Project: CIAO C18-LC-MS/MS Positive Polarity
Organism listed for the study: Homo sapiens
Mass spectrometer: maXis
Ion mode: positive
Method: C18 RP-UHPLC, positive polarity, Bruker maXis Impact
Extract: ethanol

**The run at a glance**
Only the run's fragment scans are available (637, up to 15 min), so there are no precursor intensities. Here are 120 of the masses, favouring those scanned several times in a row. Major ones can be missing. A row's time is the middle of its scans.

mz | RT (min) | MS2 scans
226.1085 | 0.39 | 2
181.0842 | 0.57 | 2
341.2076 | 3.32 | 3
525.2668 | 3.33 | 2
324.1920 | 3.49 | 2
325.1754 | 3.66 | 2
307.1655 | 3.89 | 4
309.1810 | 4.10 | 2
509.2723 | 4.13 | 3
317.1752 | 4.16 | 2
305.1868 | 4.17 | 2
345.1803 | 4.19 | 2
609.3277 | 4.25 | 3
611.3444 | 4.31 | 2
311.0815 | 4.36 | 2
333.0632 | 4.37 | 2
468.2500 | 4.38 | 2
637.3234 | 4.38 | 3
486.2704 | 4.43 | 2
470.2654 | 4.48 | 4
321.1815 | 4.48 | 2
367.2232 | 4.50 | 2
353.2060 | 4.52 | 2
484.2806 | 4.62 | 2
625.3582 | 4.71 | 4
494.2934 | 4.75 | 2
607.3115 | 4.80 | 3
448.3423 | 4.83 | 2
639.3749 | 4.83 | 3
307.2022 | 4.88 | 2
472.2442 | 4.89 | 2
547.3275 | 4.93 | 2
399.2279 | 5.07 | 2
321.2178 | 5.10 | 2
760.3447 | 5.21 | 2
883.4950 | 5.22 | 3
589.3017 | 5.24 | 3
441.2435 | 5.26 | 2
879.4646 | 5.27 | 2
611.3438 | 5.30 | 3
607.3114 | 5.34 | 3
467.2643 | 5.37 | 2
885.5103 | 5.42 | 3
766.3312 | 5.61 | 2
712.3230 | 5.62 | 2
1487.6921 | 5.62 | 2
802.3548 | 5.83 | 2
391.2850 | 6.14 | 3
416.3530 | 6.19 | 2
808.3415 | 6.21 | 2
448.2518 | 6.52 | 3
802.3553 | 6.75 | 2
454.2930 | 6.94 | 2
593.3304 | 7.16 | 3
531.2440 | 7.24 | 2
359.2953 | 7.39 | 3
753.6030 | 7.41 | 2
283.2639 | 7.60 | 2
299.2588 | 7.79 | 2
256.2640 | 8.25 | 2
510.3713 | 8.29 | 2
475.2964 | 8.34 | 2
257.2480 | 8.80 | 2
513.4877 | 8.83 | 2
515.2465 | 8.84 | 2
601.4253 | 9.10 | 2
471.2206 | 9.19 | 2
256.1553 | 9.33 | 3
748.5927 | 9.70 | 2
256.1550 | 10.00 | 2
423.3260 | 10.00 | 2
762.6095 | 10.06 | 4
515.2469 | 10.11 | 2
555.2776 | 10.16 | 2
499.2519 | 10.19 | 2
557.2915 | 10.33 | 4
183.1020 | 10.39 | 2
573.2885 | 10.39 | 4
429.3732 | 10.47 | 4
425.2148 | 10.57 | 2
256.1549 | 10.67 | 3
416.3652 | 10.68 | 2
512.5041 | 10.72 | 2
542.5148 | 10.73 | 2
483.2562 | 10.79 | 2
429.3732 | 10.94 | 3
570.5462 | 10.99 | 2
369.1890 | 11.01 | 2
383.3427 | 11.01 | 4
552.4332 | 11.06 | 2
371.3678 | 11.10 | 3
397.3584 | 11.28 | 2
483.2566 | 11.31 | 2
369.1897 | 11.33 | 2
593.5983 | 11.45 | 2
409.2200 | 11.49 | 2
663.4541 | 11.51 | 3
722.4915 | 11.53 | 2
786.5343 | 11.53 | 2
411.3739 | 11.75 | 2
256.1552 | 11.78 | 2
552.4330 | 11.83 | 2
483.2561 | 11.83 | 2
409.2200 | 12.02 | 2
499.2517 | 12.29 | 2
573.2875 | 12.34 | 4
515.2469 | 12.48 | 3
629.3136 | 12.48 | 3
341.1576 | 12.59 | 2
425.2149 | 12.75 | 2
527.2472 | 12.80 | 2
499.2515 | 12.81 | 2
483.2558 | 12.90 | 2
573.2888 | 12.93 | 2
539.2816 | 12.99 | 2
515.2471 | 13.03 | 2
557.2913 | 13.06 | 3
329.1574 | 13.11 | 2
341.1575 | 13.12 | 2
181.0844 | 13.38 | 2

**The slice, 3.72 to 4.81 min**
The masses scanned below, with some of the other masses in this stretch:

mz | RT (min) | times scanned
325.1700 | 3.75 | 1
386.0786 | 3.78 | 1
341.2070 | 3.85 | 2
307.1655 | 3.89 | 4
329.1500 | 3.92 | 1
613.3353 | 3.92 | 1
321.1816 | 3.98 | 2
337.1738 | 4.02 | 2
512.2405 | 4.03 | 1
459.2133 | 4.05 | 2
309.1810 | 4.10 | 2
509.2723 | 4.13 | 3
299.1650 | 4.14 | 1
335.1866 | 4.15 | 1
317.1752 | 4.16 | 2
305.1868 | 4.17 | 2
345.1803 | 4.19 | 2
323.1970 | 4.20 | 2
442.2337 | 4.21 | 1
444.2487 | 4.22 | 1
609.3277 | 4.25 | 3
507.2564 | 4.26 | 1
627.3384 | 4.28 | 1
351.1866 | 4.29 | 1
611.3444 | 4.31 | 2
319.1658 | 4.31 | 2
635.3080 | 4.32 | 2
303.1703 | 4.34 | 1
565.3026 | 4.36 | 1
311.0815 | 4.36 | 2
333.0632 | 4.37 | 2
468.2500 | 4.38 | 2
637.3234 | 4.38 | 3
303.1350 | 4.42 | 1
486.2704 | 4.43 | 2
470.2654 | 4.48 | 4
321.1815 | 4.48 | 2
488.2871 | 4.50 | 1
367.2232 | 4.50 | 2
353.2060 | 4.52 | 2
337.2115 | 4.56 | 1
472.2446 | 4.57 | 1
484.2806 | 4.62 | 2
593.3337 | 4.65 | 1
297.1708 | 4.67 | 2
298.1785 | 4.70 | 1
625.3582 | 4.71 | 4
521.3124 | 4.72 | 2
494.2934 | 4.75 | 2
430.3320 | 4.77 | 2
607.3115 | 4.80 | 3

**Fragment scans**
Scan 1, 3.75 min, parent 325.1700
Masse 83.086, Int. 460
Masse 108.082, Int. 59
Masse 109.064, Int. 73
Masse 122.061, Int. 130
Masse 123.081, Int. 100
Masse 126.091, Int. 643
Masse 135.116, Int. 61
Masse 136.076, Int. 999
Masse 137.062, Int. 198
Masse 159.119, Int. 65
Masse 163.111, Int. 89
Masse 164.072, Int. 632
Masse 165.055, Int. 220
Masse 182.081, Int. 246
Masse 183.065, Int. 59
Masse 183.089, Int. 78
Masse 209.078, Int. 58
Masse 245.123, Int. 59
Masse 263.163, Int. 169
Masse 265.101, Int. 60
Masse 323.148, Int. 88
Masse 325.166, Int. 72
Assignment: Small ions: 122.061 C7H8NO+, 108.082 C7H10N+, 83.086 C6H11+.

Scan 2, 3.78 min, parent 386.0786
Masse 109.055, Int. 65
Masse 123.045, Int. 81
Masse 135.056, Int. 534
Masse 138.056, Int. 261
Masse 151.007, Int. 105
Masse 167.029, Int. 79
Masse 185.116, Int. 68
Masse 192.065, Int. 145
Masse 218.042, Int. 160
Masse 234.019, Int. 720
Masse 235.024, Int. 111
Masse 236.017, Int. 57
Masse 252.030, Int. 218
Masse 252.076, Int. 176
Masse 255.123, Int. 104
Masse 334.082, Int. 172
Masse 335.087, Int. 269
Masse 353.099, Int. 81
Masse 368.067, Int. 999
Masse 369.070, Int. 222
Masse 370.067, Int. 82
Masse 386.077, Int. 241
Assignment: Likely formula C16H14F3N3O3S ([M+H]+, ion C16H15F3N3O3S+). Estimated probability 0.94. Class: Benzimidazoles.
Peak assignments:
  335.087: C16H12F3N3O2+•
  368.067: C16H13F3N3O2S+
  386.077: precursor
Ranked candidates for C16H14F3N3O3S [M+H]+:
  Cc1c(OCC(F)(F)F)ccnc1CS(=O)c1nc2ccc(O)cc2[nH]1 (0.12)
  OCc1c(OCC(F)(F)F)ccnc1CSc1nc2c(O)cccc2[nH]1 (in silico) (0.10)
  not listed (0.78)

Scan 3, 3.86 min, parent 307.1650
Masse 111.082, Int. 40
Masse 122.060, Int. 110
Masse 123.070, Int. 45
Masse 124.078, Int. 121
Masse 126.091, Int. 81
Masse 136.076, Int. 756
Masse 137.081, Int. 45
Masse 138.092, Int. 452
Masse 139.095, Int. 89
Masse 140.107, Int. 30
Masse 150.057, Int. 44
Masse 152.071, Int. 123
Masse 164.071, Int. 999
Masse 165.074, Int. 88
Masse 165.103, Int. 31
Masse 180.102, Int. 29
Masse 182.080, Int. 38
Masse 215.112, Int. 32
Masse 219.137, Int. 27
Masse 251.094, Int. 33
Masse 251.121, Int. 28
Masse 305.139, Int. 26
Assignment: Composition C16H23N2O4+; not identified further. This scan alone may not settle the call. Estimated probability 0.97.
Peak assignments:
  122.060: C7H8NO+
  126.091: C7H12NO+
  136.076: C8H10NO+
  138.092: C8H12NO+
  152.071: C8H10NO2+
  164.071: C9H10NO2+

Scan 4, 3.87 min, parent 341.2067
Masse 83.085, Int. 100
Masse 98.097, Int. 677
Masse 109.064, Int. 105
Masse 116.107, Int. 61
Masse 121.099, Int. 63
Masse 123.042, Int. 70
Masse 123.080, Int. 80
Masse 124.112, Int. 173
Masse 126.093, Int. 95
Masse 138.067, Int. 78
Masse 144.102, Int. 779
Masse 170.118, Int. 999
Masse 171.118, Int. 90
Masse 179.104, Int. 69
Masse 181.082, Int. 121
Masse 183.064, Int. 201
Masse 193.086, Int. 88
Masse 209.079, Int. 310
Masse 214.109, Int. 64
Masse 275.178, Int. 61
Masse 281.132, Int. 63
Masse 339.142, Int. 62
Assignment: Perindoprilat, CCCC(NC(C)C(=O)N1C(C(=O)O)CC2CCCCC21)C(=O)O or a close isomer (C17H28N2O5, [M+H]+). Estimated probability 0.90. Class: Carboxylic acids and derivatives.
Peak assignments:
  83.085: C6H11+
  98.097: C6H12N+
  109.064: C7H9O+
  116.107: C6H14NO+
  124.112: C8H14N+
  126.093: C7H12NO+
  144.102: C7H14NO2+
  170.118: C9H16NO2+
  171.118: C13H15+
  179.104: C6H15N2O4+
  193.086: C11H13O3+
  214.109: C10H16NO4+
  275.178: C16H23N2O2+
Ranked candidates for C17H28N2O5 [M+H]+:
  Perindoprilat, CCCC(NC(C)C(=O)N1C(C(=O)O)CC2CCCCC21)C(=O)O (0.44)
  not listed (0.56)

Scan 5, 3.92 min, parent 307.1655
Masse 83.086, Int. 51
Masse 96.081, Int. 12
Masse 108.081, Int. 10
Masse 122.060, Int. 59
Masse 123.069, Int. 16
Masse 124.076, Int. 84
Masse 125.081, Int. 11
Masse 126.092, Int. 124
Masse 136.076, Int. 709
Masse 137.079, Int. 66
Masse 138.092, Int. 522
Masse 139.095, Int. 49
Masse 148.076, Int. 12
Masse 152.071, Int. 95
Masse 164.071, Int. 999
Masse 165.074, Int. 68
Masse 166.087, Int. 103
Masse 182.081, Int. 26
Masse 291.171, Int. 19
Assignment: Composition C16H23N2O4+; not identified further. Estimated probability 0.99.
Peak assignments:
  83.086: C6H11+
  122.060: C7H8NO+
  124.076: C7H10NO+
  126.092: C7H12NO+
  136.076: C8H10NO+
  138.092: C8H12NO+
  152.071: C8H10NO2+
  164.071: C9H10NO2+
  166.087: C9H12NO2+

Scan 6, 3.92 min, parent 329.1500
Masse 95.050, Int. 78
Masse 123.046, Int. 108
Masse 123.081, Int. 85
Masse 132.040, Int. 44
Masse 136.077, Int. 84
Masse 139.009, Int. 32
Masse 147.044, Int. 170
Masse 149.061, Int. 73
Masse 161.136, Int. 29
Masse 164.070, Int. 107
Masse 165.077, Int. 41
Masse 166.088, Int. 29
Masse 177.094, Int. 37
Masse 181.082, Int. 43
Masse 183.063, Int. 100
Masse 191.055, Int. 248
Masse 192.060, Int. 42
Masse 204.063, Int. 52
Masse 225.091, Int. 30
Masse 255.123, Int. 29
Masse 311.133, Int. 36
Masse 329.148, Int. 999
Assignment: Small ions: 95.050 C6H7O+.

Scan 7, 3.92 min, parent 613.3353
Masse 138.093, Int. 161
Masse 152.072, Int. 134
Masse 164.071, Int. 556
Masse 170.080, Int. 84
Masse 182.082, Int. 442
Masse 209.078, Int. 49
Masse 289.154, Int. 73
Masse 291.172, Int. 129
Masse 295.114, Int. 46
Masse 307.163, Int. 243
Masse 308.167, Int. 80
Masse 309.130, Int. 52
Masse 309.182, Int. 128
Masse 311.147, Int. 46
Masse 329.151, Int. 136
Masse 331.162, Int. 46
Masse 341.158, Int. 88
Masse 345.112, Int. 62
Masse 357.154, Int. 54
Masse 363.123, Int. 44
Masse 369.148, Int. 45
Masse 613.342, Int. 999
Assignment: Small ions: 152.072 C8H10NO2+, 138.093 C8H12NO+.

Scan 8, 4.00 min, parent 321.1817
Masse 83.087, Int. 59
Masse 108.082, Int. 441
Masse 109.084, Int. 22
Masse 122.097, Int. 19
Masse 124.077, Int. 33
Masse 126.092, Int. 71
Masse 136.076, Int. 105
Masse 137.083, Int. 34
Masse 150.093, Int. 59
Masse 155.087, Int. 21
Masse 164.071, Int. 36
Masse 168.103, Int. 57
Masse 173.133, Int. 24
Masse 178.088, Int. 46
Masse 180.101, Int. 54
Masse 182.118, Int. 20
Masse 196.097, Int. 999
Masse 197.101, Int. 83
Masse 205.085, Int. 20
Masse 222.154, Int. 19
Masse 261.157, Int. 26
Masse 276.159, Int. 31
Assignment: Best ion formula, uncertain: C17H25N2O4+. Estimated probability 0.81.
Peak assignments:
  108.082: C7H10N+
  126.092: C7H12NO+
  136.076: C8H10NO+
  168.103: C9H14NO2+
  178.088: C10H12NO2+
  180.101: C10H14NO2+
  196.097: C10H14NO3+

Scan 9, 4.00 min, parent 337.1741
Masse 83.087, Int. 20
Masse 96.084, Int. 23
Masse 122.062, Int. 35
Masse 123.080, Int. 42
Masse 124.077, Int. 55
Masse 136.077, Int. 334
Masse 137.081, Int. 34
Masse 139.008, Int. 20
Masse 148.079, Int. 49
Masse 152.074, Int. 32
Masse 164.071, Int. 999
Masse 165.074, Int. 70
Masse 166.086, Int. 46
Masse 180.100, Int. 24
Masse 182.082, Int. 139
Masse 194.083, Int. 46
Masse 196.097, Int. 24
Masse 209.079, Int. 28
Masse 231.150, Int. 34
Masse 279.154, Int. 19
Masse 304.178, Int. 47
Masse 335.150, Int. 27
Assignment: Best ion formula, uncertain: C17H25N2O5+. Estimated probability 0.54.
Peak assignments:
  124.077: C7H10NO+
  136.077: C8H10NO+
  164.071: C9H10NO2+
  166.086: C9H12NO2+
  182.082: C9H12NO3+
  194.083: C10H12NO3+

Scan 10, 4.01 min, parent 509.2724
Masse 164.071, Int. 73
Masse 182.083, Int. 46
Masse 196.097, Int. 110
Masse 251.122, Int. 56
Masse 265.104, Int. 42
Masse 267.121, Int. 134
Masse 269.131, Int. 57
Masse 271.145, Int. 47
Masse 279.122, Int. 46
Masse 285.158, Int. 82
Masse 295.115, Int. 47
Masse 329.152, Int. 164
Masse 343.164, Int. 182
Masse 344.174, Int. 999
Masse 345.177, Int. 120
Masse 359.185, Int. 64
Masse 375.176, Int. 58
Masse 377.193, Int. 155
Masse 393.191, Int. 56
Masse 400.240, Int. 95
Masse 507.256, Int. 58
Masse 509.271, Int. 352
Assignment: Best ion formula, uncertain: C25H42NaO9+. This scan alone may not settle the call. Estimated probability 0.67.
Peak assignments:
  265.104: C12H18NaO5+
  267.121: C12H20NaO5+
  295.115: C13H20NaO6+
  359.185: C19H28NaO5+
  377.193: C19H30NaO6+
  393.191: C19H30NaO7+
  509.271: precursor
Ranked candidates for C25H42O9 [M+Na]+:
  CCC(C)(C)C(=O)OC1CC(C)(O)C(O)C2=CC(O)C(C)C(CCC(O)CC(O)CC(=O)O)C21 (0.23)
  not listed (0.77)

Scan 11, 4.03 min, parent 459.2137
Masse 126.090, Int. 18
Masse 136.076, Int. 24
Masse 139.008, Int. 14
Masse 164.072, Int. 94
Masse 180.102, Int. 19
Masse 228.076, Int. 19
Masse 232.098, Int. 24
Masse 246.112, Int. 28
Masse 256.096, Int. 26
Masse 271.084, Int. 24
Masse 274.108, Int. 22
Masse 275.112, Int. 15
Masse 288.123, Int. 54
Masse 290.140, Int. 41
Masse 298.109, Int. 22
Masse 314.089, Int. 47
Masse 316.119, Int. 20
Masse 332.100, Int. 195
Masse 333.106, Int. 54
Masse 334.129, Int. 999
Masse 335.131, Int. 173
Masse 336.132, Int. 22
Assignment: Formula candidates: C24H31N2O7+ 0.13.

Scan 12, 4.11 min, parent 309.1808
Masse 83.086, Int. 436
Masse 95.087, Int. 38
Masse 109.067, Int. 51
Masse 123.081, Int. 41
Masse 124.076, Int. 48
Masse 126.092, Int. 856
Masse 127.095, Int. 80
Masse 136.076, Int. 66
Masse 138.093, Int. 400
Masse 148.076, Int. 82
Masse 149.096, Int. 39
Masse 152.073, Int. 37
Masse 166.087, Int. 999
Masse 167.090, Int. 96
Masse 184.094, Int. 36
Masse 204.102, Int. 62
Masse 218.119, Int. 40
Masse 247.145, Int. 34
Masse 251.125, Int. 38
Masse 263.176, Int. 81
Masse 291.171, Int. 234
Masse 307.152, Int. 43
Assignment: Formula C16H24N2O4 ([M+H]+), rings plus double bonds: 6. No structure assigned.
Peak assignments:
  83.086: C6H11+
  124.076: C7H10NO+
  126.092: C7H12NO+
  136.076: C8H10NO+
  138.093: C8H12NO+
  148.076: C9H10NO+
  166.087: C9H12NO2+
  204.102: C12H14NO2+
  263.176: C15H23N2O2+
  291.171: C16H23N2O3+

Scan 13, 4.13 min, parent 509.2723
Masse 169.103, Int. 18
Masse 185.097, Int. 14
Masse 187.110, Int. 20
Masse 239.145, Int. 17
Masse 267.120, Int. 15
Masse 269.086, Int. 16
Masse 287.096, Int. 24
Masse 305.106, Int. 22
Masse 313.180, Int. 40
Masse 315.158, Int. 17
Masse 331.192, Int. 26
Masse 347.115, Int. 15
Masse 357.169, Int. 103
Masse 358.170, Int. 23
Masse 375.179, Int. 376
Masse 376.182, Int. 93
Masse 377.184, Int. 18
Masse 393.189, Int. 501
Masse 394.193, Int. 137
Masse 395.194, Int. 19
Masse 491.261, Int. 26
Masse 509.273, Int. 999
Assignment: Best ion formula, uncertain: C25H42NaO9+. Estimated probability 0.60.
Peak assignments:
  187.110: C11H16NaO+
  313.180: C18H26NaO3+
  375.179: C19H28NaO6+
  393.189: C19H30NaO7+
  491.261: C25H40NaO8+
  509.273: precursor
Ranked candidates for C25H42O9 [M+Na]+:
  CCC(C)(C)C(=O)OC1CC(C)(O)C(O)C2=CC(O)C(C)C(CCC(O)CC(O)CC(=O)O)C21 (0.21)
  not listed (0.79)

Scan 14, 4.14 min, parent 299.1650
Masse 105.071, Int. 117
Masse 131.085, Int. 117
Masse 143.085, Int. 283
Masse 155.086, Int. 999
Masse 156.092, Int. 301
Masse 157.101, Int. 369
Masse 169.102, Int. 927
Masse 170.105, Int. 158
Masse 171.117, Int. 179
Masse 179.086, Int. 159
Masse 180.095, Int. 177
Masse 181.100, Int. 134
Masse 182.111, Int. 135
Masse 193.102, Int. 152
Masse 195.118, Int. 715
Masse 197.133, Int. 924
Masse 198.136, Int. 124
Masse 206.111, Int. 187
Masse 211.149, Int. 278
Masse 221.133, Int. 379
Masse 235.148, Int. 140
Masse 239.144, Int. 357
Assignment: Composition C19H23O3+; not identified further. Estimated probability 0.99.
Peak assignments:
  105.071: C8H9+
  143.085: C11H11+
  155.086: C12H11+
  157.101: C12H13+
  169.102: C13H13+
  171.117: C13H15+
  179.086: C14H11+
  180.095: C14H12+•
  182.111: C14H14+•
  193.102: C15H13+
  195.118: C15H15+
  197.133: C15H17+
  206.111: C16H14+•
  211.149: C16H19+
  221.133: C17H17+
  235.148: C18H19+
  239.144: C17H19O+

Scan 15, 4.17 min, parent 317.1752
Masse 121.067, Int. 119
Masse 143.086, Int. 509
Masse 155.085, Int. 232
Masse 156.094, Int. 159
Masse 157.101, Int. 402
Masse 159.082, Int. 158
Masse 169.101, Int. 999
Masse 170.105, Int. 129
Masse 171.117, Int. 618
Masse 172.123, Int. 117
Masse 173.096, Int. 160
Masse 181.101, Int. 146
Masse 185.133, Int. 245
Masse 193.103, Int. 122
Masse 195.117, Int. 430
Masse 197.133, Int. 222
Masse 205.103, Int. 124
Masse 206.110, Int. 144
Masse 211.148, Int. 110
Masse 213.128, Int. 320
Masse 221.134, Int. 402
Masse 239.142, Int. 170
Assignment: Composition C19H25O4+; not identified further. Estimated probability 0.99.
Peak assignments:
  143.086: C11H11+
  156.094: C12H12+•
  157.101: C12H13+
  159.082: C11H11O+
  169.101: C13H13+
  171.117: C13H15+
  173.096: C12H13O+
  181.101: C14H13+
  185.133: C14H17+
  195.117: C15H15+
  197.133: C15H17+
  205.103: C16H13+
  206.110: C16H14+•
  211.148: C16H19+
  213.128: C15H17O+
  221.134: C17H17+
Ranked candidates:
  Cc1ccc2c(c1)C=CC(CO)C2CCC1CC(O)CC(=O)O1 as [M+H]+ (0.07)
  CC1C=Cc2cc(CO)ccc2C1CCC(O)CC(O)CC(=O)O as [M+H-H2O]+ (0.04)
  not listed (0.89)

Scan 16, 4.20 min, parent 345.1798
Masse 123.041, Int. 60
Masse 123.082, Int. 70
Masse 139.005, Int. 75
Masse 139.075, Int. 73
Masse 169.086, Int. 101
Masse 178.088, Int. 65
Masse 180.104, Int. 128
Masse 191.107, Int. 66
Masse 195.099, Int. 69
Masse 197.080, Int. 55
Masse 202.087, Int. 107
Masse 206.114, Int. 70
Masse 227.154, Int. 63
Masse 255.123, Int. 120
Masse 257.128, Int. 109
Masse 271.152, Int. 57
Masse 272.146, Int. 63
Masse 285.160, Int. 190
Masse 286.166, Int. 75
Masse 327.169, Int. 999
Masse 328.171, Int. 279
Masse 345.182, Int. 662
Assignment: Mass differences fit C2H4O2 to 285.160.

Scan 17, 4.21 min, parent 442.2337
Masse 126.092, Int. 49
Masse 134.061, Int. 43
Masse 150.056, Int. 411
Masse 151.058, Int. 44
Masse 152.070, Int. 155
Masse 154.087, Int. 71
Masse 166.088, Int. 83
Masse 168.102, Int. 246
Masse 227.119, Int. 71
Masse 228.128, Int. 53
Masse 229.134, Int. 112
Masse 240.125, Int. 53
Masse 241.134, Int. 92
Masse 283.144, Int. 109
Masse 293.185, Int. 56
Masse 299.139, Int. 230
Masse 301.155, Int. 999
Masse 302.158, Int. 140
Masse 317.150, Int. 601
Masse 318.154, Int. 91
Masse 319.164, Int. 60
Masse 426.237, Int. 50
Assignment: Composition C24H32N3O5+; not identified further. Estimated probability 0.92.
Peak assignments:
  126.092: C7H12NO+
  134.061: C8H8NO+
  150.056: C8H8NO2+
  154.087: C8H12NO2+
  166.088: C9H12NO2+
  168.102: C9H14NO2+
  227.119: C14H15N2O+
  229.134: C14H17N2O+
  240.125: C12H18NO4+
  241.134: C15H17N2O+
  283.144: C17H19N2O2+
  299.139: C17H19N2O3+
  301.155: C17H21N2O3+
  317.150: C17H21N2O4+

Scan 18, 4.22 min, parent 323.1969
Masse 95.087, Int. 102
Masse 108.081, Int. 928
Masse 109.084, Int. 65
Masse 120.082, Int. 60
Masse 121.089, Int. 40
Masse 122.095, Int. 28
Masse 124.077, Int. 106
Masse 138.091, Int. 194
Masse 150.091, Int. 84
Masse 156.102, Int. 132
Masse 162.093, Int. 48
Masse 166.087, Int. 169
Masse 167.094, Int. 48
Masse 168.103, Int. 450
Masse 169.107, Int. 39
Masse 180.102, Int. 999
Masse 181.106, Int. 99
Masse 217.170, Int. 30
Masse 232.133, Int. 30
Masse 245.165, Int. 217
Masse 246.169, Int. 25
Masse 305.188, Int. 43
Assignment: Best ion formula, uncertain: C17H27N2O4+. Estimated probability 0.64.
Peak assignments:
  95.087: C7H11+
  108.081: C7H10N+
  120.082: C8H10N+
  124.077: C7H10NO+
  138.091: C8H12NO+
  150.091: C9H12NO+
  156.102: C8H14NO2+
  162.093: C10H12NO+
  166.087: C9H12NO2+
  168.103: C9H14NO2+
  180.102: C10H14NO2+
  245.165: C15H21N2O+
  305.188: C17H25N2O3+

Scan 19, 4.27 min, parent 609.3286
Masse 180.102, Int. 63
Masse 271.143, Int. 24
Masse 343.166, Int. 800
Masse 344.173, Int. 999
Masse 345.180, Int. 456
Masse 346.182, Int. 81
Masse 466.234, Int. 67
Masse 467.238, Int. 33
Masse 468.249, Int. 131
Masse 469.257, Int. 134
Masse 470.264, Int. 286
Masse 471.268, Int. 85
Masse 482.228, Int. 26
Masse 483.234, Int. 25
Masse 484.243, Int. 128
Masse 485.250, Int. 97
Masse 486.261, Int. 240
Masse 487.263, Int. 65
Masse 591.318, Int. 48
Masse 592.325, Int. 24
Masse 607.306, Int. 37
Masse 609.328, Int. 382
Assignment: Best ion formula, uncertain: C33H45N4O7+. Estimated probability 0.59.
Peak assignments:
  180.102: C10H14NO2+
  343.166: C19H23N2O4+
  344.173: C16H26NO7+
  466.234: C26H32N3O5+
  468.249: C26H34N3O5+
  469.257: C26H35N3O5+•
  470.264: C26H36N3O5+
  484.243: C26H34N3O6+
  486.261: C26H36N3O6+
  591.318: C33H43N4O6+
  609.328: precursor

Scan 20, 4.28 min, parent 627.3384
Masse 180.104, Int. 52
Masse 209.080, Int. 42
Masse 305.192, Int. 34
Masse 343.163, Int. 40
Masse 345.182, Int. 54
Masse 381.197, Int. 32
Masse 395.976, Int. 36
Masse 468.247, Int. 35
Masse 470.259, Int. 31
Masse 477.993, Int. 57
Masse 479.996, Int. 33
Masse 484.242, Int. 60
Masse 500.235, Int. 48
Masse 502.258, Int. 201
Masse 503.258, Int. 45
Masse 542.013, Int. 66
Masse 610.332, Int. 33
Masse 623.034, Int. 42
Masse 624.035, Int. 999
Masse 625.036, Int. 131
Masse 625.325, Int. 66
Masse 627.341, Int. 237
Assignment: Best ion formula, uncertain: C33H47N4O8+. This ion alone may not settle the call. Some main peaks are unassigned, so the spectrum may be mixed.

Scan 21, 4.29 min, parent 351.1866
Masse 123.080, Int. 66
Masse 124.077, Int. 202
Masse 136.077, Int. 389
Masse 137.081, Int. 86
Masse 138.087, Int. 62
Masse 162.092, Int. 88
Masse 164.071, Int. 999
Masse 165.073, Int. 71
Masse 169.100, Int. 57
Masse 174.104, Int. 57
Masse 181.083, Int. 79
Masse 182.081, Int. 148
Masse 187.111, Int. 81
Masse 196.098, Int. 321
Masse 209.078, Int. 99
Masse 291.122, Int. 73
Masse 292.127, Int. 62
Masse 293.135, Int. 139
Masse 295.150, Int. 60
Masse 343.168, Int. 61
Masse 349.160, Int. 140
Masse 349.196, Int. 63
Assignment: Formula candidates: C13H27N4O7+ 0.21.

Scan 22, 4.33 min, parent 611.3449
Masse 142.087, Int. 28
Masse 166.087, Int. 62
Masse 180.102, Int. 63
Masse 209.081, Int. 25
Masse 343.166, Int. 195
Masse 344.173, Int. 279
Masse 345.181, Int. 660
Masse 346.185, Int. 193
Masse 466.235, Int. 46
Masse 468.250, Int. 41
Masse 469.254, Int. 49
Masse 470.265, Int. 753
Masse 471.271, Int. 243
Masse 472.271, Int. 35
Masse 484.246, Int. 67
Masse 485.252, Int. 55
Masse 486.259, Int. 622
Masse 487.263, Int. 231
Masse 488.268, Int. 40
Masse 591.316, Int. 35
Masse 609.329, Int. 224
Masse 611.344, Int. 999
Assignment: Best ion formula, uncertain: C33H47N4O7+. This scan alone may not settle the call. Estimated probability 0.61.
Peak assignments:
  166.087: C9H12NO2+
  180.102: C10H14NO2+
  343.166: C19H23N2O4+
  344.173: C16H26NO7+
  345.181: C19H25N2O4+
  466.235: C26H32N3O5+
  468.250: C26H34N3O5+
  470.265: C26H36N3O5+
  484.246: C26H34N3O6+
  486.259: C26H36N3O6+
  611.344: precursor

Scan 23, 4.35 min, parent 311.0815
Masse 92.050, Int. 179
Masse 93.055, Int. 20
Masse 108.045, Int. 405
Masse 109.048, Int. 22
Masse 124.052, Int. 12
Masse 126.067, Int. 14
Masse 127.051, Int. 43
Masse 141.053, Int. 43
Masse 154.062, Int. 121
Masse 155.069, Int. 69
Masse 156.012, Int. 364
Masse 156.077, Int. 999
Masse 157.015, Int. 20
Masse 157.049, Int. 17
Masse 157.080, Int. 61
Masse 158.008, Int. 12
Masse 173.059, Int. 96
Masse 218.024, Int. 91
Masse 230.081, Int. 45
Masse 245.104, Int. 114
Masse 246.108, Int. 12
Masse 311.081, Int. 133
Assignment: Likely Sulfadimethoxine, COc1cc(NS(=O)(=O)c2ccc(N)cc2)nc(OC)n1 (C12H14N4O4S, [M+H]+). Estimated probability 0.79.
Peak assignments:
  92.050: C6H6N+ from *c1ccc(N)cc1
  108.045: C6H6NO+
  127.051: C5H7N2O2+
  154.062: C6H8N3O2+ from *Nc1cc(OC)nc(OC)n1
  156.012: C6H6NO2S+ from *S(=O)(=O)c1ccc(N)cc1
  156.077: C6H10N3O2+ from *Nc1cc(OC)nc(OC)n1
  218.024: C6H8N3O4S+ from *S(=O)(=O)Nc1cc(OC)nc(OC)n1
  245.104: C12H13N4O2+
  311.081: precursor
Ranked candidates for C12H14N4O4S [M+H]+:
  Sulfadimethoxine, COc1cc(NS(=O)(=O)c2ccc(N)cc2)nc(OC)n1 (0.79)
  sulphamoprine, COc1cc(OC)nc(NS(=O)(=O)c2ccc(N)cc2)n1 (0.09)
  Sulfadoxine, COc1ncnc(NS(=O)(=O)c2ccc(N)cc2)c1OC (0.05)
  not listed (0.07)

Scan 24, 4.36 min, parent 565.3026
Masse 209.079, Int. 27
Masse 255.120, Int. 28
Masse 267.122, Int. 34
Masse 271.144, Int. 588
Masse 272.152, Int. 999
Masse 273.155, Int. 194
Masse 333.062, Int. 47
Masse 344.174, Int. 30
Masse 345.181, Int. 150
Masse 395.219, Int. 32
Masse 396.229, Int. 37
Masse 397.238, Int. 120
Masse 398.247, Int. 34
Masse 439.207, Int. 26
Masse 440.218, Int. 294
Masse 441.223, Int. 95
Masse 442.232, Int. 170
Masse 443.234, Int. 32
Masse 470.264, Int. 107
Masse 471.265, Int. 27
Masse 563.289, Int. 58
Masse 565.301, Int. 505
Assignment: Best ion formula, uncertain: C31H41N4O6+. Estimated probability 0.58.
Peak assignments:
  271.144: C16H19N2O2+
  272.152: C13H22NO5+
  345.181: C19H25N2O4+
  440.218: C24H30N3O5+
  470.264: C26H36N3O5+
  565.301: precursor

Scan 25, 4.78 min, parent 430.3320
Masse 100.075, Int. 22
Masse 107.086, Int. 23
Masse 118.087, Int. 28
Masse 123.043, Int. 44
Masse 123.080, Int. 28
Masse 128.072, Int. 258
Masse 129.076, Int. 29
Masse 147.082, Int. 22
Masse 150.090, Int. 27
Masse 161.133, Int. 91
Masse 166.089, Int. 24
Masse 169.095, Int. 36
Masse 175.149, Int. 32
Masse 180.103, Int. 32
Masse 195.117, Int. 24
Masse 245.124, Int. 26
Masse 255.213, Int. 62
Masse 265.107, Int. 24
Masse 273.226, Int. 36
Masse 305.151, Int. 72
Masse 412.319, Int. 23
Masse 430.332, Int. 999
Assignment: Composition C27H44NO3+; not identified further. Estimated probability 0.94.
Peak assignments:
  100.075: C5H10NO+
  107.086: C8H11+
  118.087: C5H12NO2+
  128.072: C6H10NO2+
  147.082: C10H11O+
  161.133: C12H17+
  175.149: C13H19+
  180.103: C10H14NO2+
  195.117: C15H15+
  255.213: C19H27+
  430.332: precursor

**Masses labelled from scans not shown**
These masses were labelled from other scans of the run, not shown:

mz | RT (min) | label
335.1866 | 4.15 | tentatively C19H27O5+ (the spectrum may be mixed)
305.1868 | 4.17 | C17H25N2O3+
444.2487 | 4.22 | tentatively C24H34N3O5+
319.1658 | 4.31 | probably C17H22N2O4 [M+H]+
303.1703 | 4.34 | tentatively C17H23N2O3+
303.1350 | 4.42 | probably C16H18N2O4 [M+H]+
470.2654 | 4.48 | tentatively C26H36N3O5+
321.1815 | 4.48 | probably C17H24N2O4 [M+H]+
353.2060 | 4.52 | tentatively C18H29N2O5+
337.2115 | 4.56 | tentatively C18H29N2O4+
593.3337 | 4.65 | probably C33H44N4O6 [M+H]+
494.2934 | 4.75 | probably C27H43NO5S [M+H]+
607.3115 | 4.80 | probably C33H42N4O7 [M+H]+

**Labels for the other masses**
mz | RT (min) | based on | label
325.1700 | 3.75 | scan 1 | unlabelled
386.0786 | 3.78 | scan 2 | probably C16H14F3N3O3S [M+H]+
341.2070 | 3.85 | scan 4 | Perindoprilat or an isomer, C17H28N2O5 [M+H]+
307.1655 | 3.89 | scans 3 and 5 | probably C16H23N2O4+
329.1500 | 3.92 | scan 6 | unlabelled
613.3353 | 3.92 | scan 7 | unlabelled
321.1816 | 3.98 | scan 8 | tentatively C17H25N2O4+
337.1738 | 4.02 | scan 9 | tentatively C17H25N2O5+
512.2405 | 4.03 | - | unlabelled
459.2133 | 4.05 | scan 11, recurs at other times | unlabelled (perhaps background, or a peak's tail)
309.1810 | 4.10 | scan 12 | probably C16H24N2O4 [M+H]+
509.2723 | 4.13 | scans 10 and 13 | tentatively C25H42NaO9+
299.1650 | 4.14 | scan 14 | C19H23O3+
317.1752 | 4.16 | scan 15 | C19H25O4+
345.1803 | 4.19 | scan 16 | unlabelled
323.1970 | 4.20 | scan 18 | tentatively C17H27N2O4+
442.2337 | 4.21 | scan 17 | C24H32N3O5+
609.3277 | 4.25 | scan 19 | tentatively C33H45N4O7+
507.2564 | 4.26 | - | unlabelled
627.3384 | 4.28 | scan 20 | tentatively C33H47N4O8+ (the spectrum may be mixed)
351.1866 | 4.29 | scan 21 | unlabelled
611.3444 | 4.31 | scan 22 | tentatively C33H47N4O7+
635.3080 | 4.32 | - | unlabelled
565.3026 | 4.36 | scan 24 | tentatively C31H41N4O6+
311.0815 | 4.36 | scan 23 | likely Sulfadimethoxine, C12H14N4O4S [M+H]+, often an added standard
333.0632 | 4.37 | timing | probably [M+Na]+ of the molecule that gives 311.0815 (likely Sulfadimethoxine), often an added standard
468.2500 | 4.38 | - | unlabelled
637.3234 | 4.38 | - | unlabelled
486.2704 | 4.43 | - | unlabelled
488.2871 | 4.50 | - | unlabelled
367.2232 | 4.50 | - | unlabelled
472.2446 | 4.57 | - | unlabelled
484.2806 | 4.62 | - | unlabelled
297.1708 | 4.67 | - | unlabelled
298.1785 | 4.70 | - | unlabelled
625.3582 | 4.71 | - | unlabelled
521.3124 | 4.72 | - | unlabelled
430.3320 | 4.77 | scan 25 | C27H44NO3+

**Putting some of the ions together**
- At 4.36 min, 2 masses probably come from one molecule, likely Sulfadimethoxine (C12H14N4O4S), often an added standard: 311.0815 [M+H]+ and 333.0632 [M+Na]+.